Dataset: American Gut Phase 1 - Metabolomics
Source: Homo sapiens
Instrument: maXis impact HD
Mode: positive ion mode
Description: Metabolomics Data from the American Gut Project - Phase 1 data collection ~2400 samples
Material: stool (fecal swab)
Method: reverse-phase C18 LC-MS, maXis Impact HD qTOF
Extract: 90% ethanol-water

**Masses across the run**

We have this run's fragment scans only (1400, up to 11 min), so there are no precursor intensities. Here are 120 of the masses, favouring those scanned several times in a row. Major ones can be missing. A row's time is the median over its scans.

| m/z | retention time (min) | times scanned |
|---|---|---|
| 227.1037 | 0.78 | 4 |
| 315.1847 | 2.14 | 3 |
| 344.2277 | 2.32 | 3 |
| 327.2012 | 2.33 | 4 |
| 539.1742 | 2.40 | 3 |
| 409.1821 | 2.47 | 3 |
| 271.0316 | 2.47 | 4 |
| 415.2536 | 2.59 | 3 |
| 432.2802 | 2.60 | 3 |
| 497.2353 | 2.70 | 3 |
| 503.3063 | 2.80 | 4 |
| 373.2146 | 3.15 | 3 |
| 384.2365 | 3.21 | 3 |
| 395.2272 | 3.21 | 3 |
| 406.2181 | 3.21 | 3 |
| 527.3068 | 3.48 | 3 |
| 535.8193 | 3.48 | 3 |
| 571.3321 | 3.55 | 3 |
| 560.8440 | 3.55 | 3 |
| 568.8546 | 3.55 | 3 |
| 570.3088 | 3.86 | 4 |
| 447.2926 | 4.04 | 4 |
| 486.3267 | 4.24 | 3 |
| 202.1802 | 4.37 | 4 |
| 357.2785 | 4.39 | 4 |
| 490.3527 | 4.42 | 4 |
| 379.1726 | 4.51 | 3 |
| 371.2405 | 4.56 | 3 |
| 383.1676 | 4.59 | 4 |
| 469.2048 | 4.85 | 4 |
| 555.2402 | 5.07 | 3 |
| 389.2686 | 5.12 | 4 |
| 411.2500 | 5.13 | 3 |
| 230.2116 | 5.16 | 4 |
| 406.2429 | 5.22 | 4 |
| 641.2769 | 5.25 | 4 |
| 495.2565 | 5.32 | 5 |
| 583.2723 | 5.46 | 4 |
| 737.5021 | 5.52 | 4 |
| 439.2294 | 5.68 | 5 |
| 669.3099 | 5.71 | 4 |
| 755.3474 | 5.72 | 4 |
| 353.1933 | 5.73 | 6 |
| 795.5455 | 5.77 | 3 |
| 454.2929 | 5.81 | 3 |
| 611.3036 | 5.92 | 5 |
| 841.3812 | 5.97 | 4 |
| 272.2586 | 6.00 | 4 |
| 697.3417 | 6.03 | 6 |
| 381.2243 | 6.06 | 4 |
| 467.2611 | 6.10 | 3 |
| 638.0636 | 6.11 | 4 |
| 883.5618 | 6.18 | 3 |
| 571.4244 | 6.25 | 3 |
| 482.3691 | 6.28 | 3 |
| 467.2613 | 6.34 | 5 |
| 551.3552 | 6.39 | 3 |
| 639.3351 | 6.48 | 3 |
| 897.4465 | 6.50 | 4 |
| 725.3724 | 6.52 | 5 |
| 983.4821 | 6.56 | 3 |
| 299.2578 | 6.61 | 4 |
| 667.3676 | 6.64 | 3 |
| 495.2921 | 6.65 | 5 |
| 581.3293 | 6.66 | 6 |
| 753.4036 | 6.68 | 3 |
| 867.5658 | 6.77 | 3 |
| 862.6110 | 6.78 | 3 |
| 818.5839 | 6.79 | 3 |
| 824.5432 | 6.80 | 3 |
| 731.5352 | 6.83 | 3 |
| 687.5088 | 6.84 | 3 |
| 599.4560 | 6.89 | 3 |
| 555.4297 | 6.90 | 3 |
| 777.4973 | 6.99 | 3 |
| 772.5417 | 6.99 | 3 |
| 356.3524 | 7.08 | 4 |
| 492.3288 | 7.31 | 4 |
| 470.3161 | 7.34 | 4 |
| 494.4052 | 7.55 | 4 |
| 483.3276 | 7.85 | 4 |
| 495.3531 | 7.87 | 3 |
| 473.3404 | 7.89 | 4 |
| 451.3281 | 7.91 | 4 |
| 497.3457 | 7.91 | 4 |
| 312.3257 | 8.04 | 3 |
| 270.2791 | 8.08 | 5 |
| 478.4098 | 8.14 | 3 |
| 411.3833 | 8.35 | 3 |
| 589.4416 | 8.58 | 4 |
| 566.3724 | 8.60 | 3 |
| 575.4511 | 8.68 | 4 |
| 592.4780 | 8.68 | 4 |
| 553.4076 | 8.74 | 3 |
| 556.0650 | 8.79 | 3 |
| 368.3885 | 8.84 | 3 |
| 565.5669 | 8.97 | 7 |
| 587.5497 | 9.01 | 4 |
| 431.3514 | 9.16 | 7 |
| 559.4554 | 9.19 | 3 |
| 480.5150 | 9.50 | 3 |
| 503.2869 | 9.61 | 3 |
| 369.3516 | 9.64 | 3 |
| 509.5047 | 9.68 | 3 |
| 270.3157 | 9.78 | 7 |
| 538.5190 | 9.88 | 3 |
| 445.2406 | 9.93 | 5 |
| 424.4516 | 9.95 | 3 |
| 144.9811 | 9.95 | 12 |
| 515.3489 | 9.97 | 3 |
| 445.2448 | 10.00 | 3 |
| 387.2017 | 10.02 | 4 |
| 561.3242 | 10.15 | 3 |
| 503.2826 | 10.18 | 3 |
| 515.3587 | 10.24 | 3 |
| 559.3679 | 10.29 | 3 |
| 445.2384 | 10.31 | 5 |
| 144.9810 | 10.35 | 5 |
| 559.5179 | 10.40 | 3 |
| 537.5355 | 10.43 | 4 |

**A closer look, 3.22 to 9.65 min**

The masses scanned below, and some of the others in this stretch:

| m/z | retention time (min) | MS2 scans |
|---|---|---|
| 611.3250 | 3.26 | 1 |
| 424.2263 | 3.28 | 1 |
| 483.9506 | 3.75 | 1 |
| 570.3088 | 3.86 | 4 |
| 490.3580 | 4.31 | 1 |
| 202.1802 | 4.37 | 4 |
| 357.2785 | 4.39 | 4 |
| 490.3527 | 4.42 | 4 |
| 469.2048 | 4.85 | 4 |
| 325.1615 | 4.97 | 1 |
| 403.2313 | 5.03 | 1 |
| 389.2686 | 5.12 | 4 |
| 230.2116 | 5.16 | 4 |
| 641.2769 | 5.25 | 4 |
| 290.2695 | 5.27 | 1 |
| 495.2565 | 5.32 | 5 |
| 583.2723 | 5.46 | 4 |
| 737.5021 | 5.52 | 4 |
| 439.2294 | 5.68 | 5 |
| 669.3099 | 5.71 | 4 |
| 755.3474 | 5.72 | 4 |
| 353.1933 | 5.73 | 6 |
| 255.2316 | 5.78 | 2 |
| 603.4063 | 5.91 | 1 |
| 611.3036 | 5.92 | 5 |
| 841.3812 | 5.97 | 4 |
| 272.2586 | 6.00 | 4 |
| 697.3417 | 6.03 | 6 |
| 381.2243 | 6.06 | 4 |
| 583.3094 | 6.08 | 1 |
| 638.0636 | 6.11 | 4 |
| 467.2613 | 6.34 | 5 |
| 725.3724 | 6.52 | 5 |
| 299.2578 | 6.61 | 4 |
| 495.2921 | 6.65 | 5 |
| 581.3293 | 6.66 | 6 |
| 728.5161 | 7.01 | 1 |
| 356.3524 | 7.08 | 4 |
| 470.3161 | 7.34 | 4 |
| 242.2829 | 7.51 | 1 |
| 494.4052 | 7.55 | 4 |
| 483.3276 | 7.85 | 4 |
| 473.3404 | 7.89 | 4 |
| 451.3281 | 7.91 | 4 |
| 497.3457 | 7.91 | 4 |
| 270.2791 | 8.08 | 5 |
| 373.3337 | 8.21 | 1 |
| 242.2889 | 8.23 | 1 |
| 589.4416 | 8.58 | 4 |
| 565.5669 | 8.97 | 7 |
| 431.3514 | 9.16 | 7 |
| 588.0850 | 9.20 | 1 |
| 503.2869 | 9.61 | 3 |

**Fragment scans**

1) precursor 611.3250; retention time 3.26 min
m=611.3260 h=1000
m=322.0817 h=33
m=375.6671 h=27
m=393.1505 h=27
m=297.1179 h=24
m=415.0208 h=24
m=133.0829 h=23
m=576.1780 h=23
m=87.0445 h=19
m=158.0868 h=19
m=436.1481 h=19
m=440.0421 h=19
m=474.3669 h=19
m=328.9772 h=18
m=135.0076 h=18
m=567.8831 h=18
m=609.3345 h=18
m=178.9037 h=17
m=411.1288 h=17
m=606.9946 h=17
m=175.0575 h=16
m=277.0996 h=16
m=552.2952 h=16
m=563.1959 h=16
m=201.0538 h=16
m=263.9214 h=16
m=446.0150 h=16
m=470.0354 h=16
The ion is C26H52NaO14+. Another ion of the same compound would help confirm this.

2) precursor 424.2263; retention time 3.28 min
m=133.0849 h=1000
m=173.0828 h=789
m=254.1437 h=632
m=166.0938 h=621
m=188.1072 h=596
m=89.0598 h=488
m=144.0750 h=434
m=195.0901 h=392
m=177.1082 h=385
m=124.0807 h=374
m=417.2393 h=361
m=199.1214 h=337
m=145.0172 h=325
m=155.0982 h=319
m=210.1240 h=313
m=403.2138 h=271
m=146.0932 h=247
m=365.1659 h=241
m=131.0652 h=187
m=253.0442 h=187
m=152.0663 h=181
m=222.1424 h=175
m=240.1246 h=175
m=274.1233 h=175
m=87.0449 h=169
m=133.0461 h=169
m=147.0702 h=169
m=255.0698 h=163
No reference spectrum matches. Formula: undetermined. Small ions: 89.0598 C4H9O2+, 87.0449 C4H7O2+. Possible markers: 89.0598 (polyethylene glycol unit).

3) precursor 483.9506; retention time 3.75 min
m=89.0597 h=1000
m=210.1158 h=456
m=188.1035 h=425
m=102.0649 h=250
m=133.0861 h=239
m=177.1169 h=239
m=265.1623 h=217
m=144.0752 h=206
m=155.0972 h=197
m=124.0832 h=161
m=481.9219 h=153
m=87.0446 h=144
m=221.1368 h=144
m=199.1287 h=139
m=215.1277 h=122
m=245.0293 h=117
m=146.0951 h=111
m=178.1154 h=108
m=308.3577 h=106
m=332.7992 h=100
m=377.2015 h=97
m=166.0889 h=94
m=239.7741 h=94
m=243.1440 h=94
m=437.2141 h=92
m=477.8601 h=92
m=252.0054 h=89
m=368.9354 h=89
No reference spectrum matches. Formula: undetermined. Small ions: 133.0861 C6H13O3+, 89.0597 C4H9O2+, 87.0446 C4H7O2+. Possible markers: 133.0861 (polyethylene glycol unit), 89.0597 (polyethylene glycol unit).

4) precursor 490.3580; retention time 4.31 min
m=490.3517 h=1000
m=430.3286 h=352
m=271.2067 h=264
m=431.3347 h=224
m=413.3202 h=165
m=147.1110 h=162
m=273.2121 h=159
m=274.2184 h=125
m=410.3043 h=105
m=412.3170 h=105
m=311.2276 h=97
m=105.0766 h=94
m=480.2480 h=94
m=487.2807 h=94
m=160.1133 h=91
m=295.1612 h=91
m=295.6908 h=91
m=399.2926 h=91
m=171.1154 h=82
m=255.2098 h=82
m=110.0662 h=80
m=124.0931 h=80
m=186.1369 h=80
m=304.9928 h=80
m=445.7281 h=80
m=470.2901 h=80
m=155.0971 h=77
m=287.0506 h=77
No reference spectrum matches. Formula: undetermined. Mass differences fit C3H9NO2 to 399.2926.

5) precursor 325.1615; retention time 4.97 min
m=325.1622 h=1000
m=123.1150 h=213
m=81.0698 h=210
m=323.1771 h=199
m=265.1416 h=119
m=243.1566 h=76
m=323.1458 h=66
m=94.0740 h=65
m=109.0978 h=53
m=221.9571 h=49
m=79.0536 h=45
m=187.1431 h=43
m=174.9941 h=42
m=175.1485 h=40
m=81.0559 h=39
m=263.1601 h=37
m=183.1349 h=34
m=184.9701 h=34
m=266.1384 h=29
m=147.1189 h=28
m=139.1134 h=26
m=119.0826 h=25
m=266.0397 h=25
Ion C15H26NaO6+, likely [M+Na]+ of C15H26O6; structure open.
Structure candidates for C15H26O6 [M+Na]+, most likely first: 2,2-bis(acetyloxymethyl)heptyl acetate, CCCCCC(COC(C)=O)(COC(C)=O)COC(C)=O (0.08); (3,6-diacetyloxy-2,4-dimethylheptyl) acetate, CC(=O)OCC(C)C(OC(C)=O)C(C)CC(C)OC(C)=O (0.08); not listed (0.84)
Peaks: m/z 325.1622 C15H26NaO6+ (precursor); m/z 265.1416 C13H22NaO4+ (C2H4O2 lost); m/z 263.1601 C14H24NaO3+ (CH2O3 lost); m/z 243.1566 C11H24NaO4+ (C4H2O2 lost); m/z 183.1349 C9H20NaO2+; m/z 175.1485 C13H19+; m/z 81.0698 C6H9+; m/z 79.0536 C6H7+

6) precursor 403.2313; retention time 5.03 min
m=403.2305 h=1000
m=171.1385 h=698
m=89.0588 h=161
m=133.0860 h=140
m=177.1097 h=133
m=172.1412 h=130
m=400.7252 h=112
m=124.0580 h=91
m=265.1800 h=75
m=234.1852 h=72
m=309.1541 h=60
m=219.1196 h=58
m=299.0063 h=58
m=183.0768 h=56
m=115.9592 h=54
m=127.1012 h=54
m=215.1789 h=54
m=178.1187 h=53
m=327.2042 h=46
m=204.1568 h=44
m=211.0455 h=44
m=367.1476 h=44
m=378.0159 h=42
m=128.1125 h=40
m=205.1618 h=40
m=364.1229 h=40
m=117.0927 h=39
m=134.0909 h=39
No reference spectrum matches. Formula: undetermined. Small ions: 171.1385 C10H19O2+, 133.0860 C6H13O3+, 89.0588 C4H9O2+. Possible markers: 133.0860 (polyethylene glycol unit), 89.0588 (polyethylene glycol unit).

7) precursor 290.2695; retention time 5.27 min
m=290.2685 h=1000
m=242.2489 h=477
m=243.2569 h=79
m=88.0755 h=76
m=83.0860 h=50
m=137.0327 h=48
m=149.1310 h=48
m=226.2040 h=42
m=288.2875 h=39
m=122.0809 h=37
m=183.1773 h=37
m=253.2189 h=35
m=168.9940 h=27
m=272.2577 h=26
The ion is C16H36NO3+.

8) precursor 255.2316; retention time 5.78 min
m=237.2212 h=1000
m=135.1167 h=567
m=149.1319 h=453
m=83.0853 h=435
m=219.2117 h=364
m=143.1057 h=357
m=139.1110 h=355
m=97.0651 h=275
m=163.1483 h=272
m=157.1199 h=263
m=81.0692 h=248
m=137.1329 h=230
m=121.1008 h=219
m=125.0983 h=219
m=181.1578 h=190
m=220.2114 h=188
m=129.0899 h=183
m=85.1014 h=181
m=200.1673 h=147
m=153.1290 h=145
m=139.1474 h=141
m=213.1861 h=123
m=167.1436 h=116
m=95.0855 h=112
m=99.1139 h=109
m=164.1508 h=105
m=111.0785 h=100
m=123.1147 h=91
The ion is C16H31O2+.
Peaks: m/z 237.2212 C16H29O+ (H2O lost); m/z 181.1578 C12H21O+ (C4H10O lost); m/z 167.1436 C11H19O+ (C5H12O lost); m/z 143.1057 C8H15O2+; m/z 139.1474 C10H19+; m/z 139.1110 C9H15O+; m/z 137.1329 C10H17+; m/z 135.1167 C10H15+; m/z 129.0899 C7H13O2+; m/z 121.1008 C9H13+; m/z 97.0651 C6H9O+; m/z 95.0855 C7H11+; m/z 85.1014 C6H13+; m/z 83.0853 C6H11+; m/z 81.0692 C6H9+

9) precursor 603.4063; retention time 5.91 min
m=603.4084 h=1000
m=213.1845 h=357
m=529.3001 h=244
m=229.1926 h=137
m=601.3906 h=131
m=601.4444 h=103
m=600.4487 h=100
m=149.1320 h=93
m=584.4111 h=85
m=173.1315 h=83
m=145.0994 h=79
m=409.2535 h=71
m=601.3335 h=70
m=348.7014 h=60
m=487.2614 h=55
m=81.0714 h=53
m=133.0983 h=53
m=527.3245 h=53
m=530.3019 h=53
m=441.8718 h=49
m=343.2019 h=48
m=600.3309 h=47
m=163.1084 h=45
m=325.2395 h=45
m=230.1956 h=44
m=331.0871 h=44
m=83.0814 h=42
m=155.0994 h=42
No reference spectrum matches. Formula: undetermined. Small ions: 173.1315 C13H17+, 149.1320 C11H17+.

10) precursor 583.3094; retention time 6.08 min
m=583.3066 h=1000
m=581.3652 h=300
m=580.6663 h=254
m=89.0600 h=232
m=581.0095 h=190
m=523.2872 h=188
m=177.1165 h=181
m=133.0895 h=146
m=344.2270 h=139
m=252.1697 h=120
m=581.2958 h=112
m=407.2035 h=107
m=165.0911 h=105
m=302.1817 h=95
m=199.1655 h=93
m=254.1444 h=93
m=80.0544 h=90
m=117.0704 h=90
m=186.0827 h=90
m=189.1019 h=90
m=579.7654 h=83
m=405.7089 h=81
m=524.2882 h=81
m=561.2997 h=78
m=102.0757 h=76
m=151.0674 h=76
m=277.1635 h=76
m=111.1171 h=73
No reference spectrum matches. Formula: undetermined. Mass differences fit C2H4O2 to 523.2872. Small ions: 117.0704 C9H9+, 111.1171 C8H15+, 89.0600 C4H9O2+. Possible markers: 89.0600 (polyethylene glycol unit).

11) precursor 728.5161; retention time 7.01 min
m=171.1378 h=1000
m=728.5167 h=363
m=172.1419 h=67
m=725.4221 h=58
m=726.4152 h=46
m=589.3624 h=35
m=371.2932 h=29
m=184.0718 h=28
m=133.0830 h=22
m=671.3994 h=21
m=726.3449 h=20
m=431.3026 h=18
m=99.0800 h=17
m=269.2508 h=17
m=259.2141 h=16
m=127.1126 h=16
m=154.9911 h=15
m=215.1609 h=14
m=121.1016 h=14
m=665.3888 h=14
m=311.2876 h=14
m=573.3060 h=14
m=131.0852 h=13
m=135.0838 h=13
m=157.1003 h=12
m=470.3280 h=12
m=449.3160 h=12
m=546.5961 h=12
Ion C36H74NO13+, likely [M+NH4]+ of C36H70O13; structure open.
Structure candidates for C36H70O13 [M+NH4]+, most likely first: CCCCCCCC(=O)OCCOCCOCCOCCOCCOCCOCCOCCOCCOCCOC(=O)CCCCCCC (0.45); CCCCCCCC(=O)OCCOCCOCCOCCOCCOCCOCCOCCOCCOCCOC(=O)C(CC)CCCC (0.15); CCCCC(CC)C(=O)OCCOCCOCCOCCOCCOCCOCCOCCOCCOCCOC(=O)C(CC)CCCC (0.04); not listed (0.36)
Peaks: m/z 728.5167 C36H74NO13+ (precursor); m/z 171.1378 C10H19O2+

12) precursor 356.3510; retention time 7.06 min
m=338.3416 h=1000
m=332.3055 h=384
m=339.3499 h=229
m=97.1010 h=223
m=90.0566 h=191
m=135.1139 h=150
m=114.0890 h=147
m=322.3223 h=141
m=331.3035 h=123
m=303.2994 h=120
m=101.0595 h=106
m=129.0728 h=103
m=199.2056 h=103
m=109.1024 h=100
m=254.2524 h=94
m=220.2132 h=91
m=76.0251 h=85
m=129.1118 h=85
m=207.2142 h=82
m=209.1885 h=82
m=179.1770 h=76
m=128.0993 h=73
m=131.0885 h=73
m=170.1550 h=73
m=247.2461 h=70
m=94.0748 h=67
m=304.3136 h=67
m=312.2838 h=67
The ion is C22H46NO2+.
Peaks: m/z 338.3416 C22H44NO+ (H2O lost); m/z 199.2056 C13H27O+; m/z 101.0595 C5H9O2+; m/z 97.1010 C7H13+

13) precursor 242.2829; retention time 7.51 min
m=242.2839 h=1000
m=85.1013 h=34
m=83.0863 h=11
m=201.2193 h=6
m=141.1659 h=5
The ion is C16H36N+.
Peaks: m/z 242.2839 C16H36N+ (precursor); m/z 85.1013 C6H13+; m/z 83.0863 C6H11+

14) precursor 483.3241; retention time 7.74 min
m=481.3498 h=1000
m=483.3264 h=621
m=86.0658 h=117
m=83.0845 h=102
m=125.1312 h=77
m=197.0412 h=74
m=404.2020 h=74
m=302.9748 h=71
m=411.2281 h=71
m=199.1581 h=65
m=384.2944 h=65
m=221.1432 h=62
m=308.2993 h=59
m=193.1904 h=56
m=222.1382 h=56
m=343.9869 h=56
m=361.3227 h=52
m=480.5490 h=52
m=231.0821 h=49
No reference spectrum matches. Formula: undetermined. Small ions: 125.1312 C9H17+, 83.0845 C6H11+.

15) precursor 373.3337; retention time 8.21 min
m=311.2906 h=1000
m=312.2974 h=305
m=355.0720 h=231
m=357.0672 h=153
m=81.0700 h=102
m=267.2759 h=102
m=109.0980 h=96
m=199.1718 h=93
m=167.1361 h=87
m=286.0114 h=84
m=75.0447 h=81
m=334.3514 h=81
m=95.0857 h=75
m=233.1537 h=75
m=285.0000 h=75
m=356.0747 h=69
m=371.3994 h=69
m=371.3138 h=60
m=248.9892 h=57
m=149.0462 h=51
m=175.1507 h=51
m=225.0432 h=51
The ion is C22H45O4+. This scan alone may not settle the call. Much of the strong signal is not assigned to this ion.

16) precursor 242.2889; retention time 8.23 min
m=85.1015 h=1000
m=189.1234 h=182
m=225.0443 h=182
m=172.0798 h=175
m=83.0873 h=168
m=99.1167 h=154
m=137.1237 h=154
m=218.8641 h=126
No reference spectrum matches. Formula: undetermined.

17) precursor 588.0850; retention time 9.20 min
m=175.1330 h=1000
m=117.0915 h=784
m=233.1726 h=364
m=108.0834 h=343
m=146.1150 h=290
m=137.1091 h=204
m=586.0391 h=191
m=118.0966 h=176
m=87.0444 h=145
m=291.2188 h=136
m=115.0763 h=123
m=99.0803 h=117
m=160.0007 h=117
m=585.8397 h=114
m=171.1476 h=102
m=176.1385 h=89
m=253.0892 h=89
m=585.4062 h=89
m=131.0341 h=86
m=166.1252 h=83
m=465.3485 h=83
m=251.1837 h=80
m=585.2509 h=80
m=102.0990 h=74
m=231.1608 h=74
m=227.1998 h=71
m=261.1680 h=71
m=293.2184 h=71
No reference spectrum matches. Formula: undetermined. Small ions: 117.0915 C6H13O2+, 87.0444 C4H7O2+.

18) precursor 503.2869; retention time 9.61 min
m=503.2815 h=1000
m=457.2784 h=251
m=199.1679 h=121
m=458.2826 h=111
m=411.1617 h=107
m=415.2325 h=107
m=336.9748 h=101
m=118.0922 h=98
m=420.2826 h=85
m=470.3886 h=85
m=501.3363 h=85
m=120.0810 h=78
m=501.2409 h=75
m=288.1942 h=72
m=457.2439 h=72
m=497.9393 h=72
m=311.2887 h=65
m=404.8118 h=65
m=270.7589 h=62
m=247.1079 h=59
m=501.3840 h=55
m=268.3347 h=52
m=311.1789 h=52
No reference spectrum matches. Formula: undetermined. Mass differences fit C2H6O to 457.2439. Small ions: 120.0810 C8H10N+. Possible markers: 120.0810 (phenylalanine immonium).

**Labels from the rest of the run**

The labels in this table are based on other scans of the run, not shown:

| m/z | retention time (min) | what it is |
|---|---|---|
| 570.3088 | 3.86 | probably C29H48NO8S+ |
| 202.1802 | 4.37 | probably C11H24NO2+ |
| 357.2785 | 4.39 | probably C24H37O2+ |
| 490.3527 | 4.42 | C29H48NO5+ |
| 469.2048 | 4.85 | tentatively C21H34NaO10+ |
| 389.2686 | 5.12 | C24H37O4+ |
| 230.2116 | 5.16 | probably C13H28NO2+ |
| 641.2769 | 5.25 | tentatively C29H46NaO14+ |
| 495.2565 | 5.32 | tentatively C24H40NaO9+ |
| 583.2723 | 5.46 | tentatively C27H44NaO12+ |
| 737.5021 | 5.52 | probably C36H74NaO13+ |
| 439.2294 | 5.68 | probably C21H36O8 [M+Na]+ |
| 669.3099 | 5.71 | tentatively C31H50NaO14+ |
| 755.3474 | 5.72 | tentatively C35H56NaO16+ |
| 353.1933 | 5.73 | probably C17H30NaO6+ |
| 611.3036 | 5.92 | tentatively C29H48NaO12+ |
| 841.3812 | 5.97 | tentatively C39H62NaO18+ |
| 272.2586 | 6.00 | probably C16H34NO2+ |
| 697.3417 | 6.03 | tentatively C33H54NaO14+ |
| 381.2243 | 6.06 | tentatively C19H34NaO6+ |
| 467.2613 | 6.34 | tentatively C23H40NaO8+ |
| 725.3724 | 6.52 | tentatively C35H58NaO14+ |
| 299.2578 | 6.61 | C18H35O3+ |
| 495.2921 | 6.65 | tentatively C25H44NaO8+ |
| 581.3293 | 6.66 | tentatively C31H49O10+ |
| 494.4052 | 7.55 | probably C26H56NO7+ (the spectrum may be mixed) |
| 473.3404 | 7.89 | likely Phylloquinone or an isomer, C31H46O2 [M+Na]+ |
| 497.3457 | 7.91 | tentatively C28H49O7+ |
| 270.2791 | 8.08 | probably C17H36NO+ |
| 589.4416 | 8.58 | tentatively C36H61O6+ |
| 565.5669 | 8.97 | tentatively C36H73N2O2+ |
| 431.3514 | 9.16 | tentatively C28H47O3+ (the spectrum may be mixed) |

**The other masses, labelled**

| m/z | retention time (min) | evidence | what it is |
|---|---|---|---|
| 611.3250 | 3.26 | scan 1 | probably C26H52NaO14+ |
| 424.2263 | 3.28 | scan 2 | unknown |
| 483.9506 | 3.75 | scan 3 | unknown |
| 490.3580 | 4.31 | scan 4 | unknown |
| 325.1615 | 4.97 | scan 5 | probably C15H26O6 [M+Na]+ |
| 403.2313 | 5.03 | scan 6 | unknown |
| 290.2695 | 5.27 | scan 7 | probably C16H36NO3+ |
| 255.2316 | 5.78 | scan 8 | C16H31O2+ |
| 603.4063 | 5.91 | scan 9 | unknown |
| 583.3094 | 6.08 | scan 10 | unknown |
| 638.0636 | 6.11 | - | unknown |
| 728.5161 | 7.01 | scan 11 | probably C36H70O13 [M+NH4]+ |
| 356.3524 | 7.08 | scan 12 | C22H46NO2+ |
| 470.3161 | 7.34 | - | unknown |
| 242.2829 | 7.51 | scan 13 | C16H36N+ |
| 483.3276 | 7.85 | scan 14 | unknown |
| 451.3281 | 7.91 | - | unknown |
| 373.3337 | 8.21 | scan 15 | probably C22H45O4+ (the spectrum may be mixed) |
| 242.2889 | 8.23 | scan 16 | unknown |
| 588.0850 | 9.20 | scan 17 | unknown |
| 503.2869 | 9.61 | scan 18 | unknown |